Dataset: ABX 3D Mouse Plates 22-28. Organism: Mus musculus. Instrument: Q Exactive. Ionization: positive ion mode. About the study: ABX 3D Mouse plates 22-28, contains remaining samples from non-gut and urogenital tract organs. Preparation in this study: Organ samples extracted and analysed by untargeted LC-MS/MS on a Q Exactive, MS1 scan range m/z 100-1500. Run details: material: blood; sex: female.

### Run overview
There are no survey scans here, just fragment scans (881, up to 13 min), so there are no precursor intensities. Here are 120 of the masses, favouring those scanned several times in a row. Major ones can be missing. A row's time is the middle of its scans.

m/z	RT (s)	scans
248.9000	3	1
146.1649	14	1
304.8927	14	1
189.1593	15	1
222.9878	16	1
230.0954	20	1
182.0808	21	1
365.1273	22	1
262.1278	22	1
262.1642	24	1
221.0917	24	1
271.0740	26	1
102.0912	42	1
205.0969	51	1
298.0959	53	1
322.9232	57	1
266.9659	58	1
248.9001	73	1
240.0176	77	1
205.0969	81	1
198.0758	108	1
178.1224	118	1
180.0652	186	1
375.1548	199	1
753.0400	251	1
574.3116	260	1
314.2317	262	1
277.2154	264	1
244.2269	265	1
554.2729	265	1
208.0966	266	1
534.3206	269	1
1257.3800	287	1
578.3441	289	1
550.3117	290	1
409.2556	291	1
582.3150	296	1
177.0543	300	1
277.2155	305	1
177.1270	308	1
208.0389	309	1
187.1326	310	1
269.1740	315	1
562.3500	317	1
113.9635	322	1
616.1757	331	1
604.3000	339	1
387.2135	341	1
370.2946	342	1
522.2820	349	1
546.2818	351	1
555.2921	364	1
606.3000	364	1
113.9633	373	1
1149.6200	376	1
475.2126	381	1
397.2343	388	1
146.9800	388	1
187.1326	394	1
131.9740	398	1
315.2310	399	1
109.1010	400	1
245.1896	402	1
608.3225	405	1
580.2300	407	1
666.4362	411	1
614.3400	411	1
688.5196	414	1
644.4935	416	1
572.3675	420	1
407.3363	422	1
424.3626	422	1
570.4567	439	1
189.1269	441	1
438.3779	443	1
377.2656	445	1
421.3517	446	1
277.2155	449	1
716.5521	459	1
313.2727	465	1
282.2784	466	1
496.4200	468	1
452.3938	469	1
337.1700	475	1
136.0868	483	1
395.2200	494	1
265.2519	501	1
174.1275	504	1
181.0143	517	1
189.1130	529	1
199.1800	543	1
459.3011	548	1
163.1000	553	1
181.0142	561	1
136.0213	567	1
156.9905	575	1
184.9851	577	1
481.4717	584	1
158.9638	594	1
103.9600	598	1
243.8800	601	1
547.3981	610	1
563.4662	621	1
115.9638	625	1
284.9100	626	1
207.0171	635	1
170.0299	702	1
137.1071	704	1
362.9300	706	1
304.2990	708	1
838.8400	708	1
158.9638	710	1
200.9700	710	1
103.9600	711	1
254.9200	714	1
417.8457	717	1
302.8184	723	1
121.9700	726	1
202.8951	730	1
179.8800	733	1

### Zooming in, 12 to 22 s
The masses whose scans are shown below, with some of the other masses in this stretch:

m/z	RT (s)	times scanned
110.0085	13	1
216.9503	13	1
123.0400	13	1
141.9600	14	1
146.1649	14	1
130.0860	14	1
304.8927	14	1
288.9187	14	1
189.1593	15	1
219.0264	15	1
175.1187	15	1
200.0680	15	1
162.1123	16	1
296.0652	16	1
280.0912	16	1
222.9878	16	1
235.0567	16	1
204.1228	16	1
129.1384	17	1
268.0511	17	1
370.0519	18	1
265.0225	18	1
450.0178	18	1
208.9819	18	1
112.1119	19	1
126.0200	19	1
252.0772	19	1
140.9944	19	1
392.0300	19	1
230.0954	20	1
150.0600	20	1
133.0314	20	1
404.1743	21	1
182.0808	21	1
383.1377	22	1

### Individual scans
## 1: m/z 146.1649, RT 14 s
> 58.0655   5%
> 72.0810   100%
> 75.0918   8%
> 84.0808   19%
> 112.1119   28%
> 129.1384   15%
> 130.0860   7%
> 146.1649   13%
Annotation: Putatively spermidine (C7H19N3, [M+H]+): C(N)CCNCCCCN. Compound class: Organic nitrogen compounds > Organonitrogen compounds.
Assigned peaks: 146.1649 precursor; 129.1384 C7H17N2+ loss of NH3; 75.0918 C3H11N2+ loss of C4H9N; 72.0810 C4H10N+ (piece *CCCCN); 58.0655 C3H8N+ loss of C4H12N2

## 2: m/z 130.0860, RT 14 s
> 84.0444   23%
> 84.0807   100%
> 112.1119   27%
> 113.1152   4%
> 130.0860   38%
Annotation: Ion formula C6H12NO2+; adduct and structure open. Confidence 1.00. Class: Carboxylic acids and derivatives. Possibly formed in the source.
Assigned peaks: 130.0860 precursor; 84.0807 C5H10N+ loss of CH2O2; 84.0444 C4H6NO+ loss of C2H6O

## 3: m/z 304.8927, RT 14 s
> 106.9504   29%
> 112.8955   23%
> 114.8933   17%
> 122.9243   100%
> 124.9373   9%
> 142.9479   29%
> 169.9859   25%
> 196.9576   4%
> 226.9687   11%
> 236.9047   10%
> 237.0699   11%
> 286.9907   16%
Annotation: Reads as inorganic or metal-containing ion. Confidence 0.80.

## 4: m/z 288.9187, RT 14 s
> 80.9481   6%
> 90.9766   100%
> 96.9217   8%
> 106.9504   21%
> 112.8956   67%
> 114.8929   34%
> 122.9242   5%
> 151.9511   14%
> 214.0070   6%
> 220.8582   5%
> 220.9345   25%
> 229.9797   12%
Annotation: Reads as inorganic or metal-containing ion. Confidence 0.80.

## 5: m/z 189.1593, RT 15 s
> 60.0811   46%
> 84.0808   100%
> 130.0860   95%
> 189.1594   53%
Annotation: Nepsilon,nepsilon,nepsilon-trimethyllysine, C9H20N2O2, [M+H]+, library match (level 2). SMILES C[N+](C)(C)CCCCC(N)C(=O)[O-]. Compound class: Organic acids and derivatives > Carboxylic acids and derivatives.
Assigned peaks: 189.1594 precursor; 130.0860 C6H12NO2+ loss of C3H9N; 84.0808 C5H10N+; 60.0811 C3H10N+ protonated trimethylamine

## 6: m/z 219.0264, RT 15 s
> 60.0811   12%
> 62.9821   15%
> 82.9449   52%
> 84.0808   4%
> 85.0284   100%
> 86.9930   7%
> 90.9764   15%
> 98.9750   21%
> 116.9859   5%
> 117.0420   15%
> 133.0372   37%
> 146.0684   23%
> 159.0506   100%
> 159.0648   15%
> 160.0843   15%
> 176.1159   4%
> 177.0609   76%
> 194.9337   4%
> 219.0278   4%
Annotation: Low-mass fragments fit 85.0284 C4H5O2+. Possible markers: 85.0284 (the acylcarnitine marker). No confident formula. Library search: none.

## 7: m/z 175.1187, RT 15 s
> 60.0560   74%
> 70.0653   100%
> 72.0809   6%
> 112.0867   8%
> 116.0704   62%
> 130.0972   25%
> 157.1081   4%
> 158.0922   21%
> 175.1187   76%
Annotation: Neutral formula C6H14N4O2 ([M+H]+); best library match Arginine, SMILES N=C(N)NCCCC(N)C(=O)O. Belongs to Organic acids and derivatives / Carboxylic acids and derivatives.
Assigned peaks: 175.1187 precursor; 158.0922 C6H12N3O2+ loss of NH3; 157.1081 C6H13N4O+ loss of H2O; 130.0972 C5H12N3O+ loss of CH3NO; 116.0704 C5H10NO2+ (piece *CCCC(N)C(=O)O); 112.0867 C5H10N3+ loss of CH5NO2; 72.0809 C4H10N+; 70.0653 C4H8N+

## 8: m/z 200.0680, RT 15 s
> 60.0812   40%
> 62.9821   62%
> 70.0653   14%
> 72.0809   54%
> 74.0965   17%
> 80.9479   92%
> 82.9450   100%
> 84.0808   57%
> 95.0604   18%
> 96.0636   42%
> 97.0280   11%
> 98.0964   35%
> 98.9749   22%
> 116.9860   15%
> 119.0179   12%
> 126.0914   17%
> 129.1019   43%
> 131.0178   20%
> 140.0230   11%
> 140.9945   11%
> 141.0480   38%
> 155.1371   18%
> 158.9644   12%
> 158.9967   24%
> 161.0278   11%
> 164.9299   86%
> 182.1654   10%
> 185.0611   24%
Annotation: Ion formula C7H15KNO3+; adduct and structure open. This ion alone may not settle the call.

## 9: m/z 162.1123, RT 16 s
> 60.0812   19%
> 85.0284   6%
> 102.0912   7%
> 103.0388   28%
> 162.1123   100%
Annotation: Ion formula C7H16NO3+; adduct and structure open. Confidence 1.00.
Assigned peaks: 162.1123 precursor; 103.0388 C4H7O3+ loss of C3H9N; 102.0912 C5H12NO+ loss of C2H4O2; 85.0284 C4H5O2+; 60.0812 C3H10N+

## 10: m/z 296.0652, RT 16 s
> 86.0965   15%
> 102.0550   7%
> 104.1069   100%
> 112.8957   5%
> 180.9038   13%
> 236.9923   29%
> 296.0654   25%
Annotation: Glycero-3-phosphocholine, C[N+](C)(C)CCOP(=O)([O-])OCC(O)CO; C8H20NO6P, [M+K]+. No standard was run. Confidence 0.90. Class: Glycerophospholipids.
Assigned peaks: 296.0654 precursor; 236.9923 C5H11KO6P+ (piece *CCOP(=O)([O-])OCC(O)CO); 104.1069 C5H14NO+ choline; 102.0550 C4H8NO2+; 86.0965 C5H12N+
Candidates for C8H20NO6P [M+K]+, with the chance of each: Glycero-3-phosphocholine, C[N+](C)(C)CCOP(=O)([O-])OCC(O)CO: 0.90; other: 0.10

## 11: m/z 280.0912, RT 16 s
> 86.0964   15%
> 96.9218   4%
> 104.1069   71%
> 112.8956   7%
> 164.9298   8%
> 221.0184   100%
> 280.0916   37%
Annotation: Comes out with scan 10, and together they fit one molecule, C8H20NO6P, as [M+K]+ there and [M+Na]+ here. Glycero-3-phosphocholine, C[N+](C)(C)CCOP(=O)([O-])OCC(O)CO; C8H20NO6P, [M+Na]+. No standard was run. Confidence 0.97. Class: Glycerophospholipids.
Assigned peaks: 280.0916 precursor; 221.0184 C5H11NaO6P+ (piece *CCOP(=O)([O-])OCC(O)CO); 104.1069 C5H14NO+ choline; 86.0964 C5H12N+
Candidates for C8H20NO6P [M+Na]+, with the chance of each: Glycero-3-phosphocholine, C[N+](C)(C)CCOP(=O)([O-])OCC(O)CO: 0.97; other: 0.03

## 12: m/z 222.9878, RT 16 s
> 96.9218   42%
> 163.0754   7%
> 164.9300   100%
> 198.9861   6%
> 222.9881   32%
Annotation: Reads as inorganic or metal-containing ion. Confidence 0.65.

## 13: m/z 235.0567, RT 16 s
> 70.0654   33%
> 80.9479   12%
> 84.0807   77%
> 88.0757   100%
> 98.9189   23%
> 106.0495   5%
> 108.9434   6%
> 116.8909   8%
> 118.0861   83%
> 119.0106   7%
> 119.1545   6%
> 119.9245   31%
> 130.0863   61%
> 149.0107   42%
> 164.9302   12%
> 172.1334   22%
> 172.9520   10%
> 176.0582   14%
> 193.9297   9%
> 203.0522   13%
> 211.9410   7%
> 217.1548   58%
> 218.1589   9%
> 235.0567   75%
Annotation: Low-mass fragments fit 106.0495 C3H8NO3+. Formula candidates: C8H15N2O2S2+ 0.15. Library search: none.

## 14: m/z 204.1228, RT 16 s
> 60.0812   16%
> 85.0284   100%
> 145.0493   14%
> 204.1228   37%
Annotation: Ion formula C9H18NO4+; adduct and structure open. Confidence 1.00. Class: Carboxylic acids and derivatives.
Assigned peaks: 204.1228 precursor; 145.0493 C6H9O4+ loss of C3H9N; 85.0284 C4H5O2+; 60.0812 C3H10N+

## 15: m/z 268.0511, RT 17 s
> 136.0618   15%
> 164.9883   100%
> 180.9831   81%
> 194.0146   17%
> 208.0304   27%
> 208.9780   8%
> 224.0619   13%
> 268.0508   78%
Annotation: [M+K]+ of C9H15N3O2S, probably Ergothioneine, C[N+](C)(C)C(Cc1cnc([S-])[nH]1)C(=O)O. Confidence 0.72. Class: Carboxylic acids and derivatives. This ion alone may not settle the call.
Assigned peaks: 268.0508 precursor; 224.0619 C8H15KN3S+ loss of CO2; 208.9780 C6H6KN2O2S+ (piece *C(Cc1cnc([S-])[nH]1)C(=O)O); 208.0304 C7H11KN3S+ loss of C2H4O2; 194.0146 C6H9KN3S+ loss of C3H6O2; 180.9831 C5H6KN2OS+ loss of C4H9NO; 164.9883 C5H6KN2S+

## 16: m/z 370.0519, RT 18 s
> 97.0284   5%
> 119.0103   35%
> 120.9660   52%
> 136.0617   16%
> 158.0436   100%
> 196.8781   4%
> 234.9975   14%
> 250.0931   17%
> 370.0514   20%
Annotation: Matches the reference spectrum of adenosine 5'-monophosphate. Formula C10H14N5O7P, ion [M+Na]+, structure Nc1ncnc2c1ncn2C1OC(COP(=O)(O)O)C(O)C1O. Class: Nucleosides, nucleotides, and analogues / Purine nucleotides.
Assigned peaks: 370.0514 precursor; 158.0436 C5H5N5Na+; 136.0617 C5H6N5+ protonated adenine; 119.0103 C5H4NaO2+; 97.0284 C5H5O2+

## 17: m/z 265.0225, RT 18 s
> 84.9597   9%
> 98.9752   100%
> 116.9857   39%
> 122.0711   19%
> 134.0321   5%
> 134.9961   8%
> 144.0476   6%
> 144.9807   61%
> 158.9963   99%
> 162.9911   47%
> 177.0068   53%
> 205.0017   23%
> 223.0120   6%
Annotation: Probably not a sample metabolite as such: calcium adduct ion, CaC7H13O8+. Confidence 0.92.

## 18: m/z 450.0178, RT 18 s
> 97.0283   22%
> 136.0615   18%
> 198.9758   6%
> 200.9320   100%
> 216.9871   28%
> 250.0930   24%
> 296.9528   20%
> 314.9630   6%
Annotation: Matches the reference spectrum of Adenosine 5'-diphosphate. Formula C10H15N5O10P2, ion [M+Na]+, structure Nc1ncnc2c1ncn2C1OC(COP(=O)(O)OP(=O)(O)O)C(O)C1O. (Nucleosides, nucleotides, and analogues > Purine nucleotides).
Assigned peaks: 216.9871 C5H7NaO6P+; 136.0615 C5H6N5+ protonated adenine; 97.0283 C5H5O2+

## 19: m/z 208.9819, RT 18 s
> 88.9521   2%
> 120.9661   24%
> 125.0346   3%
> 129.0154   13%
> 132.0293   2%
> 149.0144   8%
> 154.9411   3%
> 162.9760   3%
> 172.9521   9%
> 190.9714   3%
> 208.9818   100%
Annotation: Tentatively 3-phosphoglyceric acid, O=C(O)C(O)COP(=O)(O)O (C3H7O7P, [M+Na]+). Confidence 0.55.
Assigned peaks: 208.9818 precursor; 190.9714 C3H5NaO6P+ loss of H2O; 162.9760 C2H5NaO5P+ loss of CH2O2; 129.0154 C3H6NaO4+ loss of HPO3; 120.9661 H3NaO4P+ loss of C3H4O3
Candidates for C3H7O7P [M+Na]+, with the chance of each: 3-phosphoglyceric acid, O=C(O)C(O)COP(=O)(O)O: 0.55; 2-phosphoglyceric acid, O=C(O)C(CO)OP(=O)(O)O: 0.35; other: 0.10

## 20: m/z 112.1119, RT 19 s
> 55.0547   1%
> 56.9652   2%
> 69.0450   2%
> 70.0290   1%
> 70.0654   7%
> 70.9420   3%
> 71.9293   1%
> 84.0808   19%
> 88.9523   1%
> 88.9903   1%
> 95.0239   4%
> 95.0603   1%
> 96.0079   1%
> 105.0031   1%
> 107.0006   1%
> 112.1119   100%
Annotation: Ion formula C7H14N+; adduct and structure open. Confidence 0.99.
Assigned peaks: 112.1119 precursor; 84.0808 C5H10N+ loss of C2H4; 70.0654 C4H8N+ loss of C3H6; 55.0547 C4H7+ loss of C3H7N

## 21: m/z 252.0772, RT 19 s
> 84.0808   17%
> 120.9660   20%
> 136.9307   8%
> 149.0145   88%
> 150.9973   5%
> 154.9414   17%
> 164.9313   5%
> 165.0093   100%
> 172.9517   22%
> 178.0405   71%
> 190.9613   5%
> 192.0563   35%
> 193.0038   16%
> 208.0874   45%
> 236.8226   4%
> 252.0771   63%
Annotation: Comes out with scan 15, and together they fit one molecule, C9H15N3O2S, as [M+K]+ there and [M+Na]+ here. That would make the ion C9H15N3NaO2S+.
Assigned peaks: 252.0771 precursor; 208.0874 C8H15N3NaS+ loss of CO2; 193.0038 C6H6N2NaO2S+ loss of C3H9N; 192.0563 C7H11N3NaS+ loss of C2H4O2; 178.0405 C6H9N3NaS+ loss of C3H6O2; 165.0093 C5H6N2NaOS+ loss of C4H9NO; 149.0145 C5H6N2NaS+; 84.0808 C5H10N+

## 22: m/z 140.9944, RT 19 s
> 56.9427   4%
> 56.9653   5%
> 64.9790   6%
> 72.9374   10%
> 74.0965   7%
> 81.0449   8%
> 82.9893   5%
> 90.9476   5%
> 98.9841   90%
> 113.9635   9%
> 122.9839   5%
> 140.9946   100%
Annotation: Ion C2H6O5P+, likely [M+H]+ of C2H5O5P; structure open. Confidence 0.73.
Assigned peaks: 140.9946 precursor; 122.9839 C2H4O4P+ loss of H2O; 98.9841 H4O4P+ loss of C2H2O; 82.9893 H4O3P+ loss of C2H2O2
Candidates for C2H5O5P [M+H]+, with the chance of each: Acetyl phosphate, CC(=O)OP(=O)(O)O: 0.16; (2-hydroxyacetyl)phosphonic acid, O=C(CO)P(=O)(O)O: 0.15; Phosphonoacetate, O=C(O)CP(=O)(O)O: 0.05; other: 0.64

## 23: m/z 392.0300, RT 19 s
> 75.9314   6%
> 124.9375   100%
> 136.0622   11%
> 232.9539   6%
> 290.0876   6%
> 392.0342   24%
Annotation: Reads as inorganic or metal-containing ion. Confidence 0.65.

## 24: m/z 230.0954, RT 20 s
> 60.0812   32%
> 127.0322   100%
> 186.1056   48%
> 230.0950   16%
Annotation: Elutes with scan 15, and the two masses fit one molecule, C9H15N3O2S, as [M+K]+ there and [M+H]+ here. Putatively Ergothioneine (C9H15N3O2S, [M+H]+): C(c1c[nH]c(=S)[nH]1)C(C(=O)[O-])[N+](C)(C)C. Compound class: Organic acids and derivatives / Carboxylic acids and derivatives.
Assigned peaks: 230.0950 precursor; 186.1056 C8H16N3S+ loss of CO2; 127.0322 C5H7N2S+; 60.0812 C3H10N+ protonated trimethylamine

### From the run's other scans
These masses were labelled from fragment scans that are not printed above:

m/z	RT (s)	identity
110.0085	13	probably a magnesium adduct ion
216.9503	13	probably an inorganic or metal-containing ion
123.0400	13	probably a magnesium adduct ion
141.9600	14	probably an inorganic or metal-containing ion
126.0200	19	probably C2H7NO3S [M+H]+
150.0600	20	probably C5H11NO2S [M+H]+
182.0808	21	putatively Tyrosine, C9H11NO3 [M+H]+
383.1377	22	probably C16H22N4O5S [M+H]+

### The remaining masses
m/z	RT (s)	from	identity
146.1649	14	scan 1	putatively spermidine, C7H19N3 [M+H]+
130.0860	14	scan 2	C6H12NO2+
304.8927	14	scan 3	probably an inorganic or metal-containing ion
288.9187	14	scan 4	probably an inorganic or metal-containing ion
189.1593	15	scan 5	putatively Nepsilon,nepsilon,nepsilon-trimethyllysine, C9H20N2O2 [M+H]+
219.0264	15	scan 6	unknown
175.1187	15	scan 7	putatively Arginine, C6H14N4O2 [M+H]+
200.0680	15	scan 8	probably C7H15KNO3+
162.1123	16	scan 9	C7H16NO3+
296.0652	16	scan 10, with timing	probably [M+K]+ of the molecule that gives 280.0912 (Glycero-3-phosphocholine)
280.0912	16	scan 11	Glycero-3-phosphocholine, C8H20NO6P [M+Na]+
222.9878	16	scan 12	probably an inorganic or metal-containing ion
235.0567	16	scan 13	unknown
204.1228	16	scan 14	C9H18NO4+
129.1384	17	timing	probably [M+H-NH3]+ of the molecule that gives 146.1649 (putatively spermidine)
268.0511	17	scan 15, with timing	probably [M+K]+ of the molecule that gives 230.0954 (putatively Ergothioneine)
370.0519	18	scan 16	putatively adenosine 5'-monophosphate, C10H14N5O7P [M+Na]+
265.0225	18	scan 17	probably a calcium adduct ion
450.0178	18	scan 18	putatively Adenosine 5'-diphosphate, C10H15N5O10P2 [M+Na]+
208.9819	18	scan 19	tentatively 3-phosphoglyceric acid, C3H7O7P [M+Na]+
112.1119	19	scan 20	C7H14N+
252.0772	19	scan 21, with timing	probably [M+Na]+ of the molecule that gives 230.0954 (putatively Ergothioneine)
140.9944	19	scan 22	probably C2H5O5P [M+H]+
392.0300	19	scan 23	probably an inorganic or metal-containing ion
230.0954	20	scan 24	putatively Ergothioneine, C9H15N3O2S [M+H]+
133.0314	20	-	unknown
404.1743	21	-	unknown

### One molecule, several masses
- At 14 s, 2 masses probably come from one molecule, putatively spermidine (C7H19N3): 146.1649 [M+H]+ and 129.1384 [M+H-NH3]+.
- At 16 s, 2 masses probably come from one molecule, Glycero-3-phosphocholine (C8H20NO6P): 280.0912 [M+Na]+ and 296.0652 [M+K]+.
- At 20 s, 3 masses probably come from one molecule, putatively Ergothioneine (C9H15N3O2S): 230.0954 [M+H]+, 252.0772 [M+Na]+ and 268.0511 [M+K]+.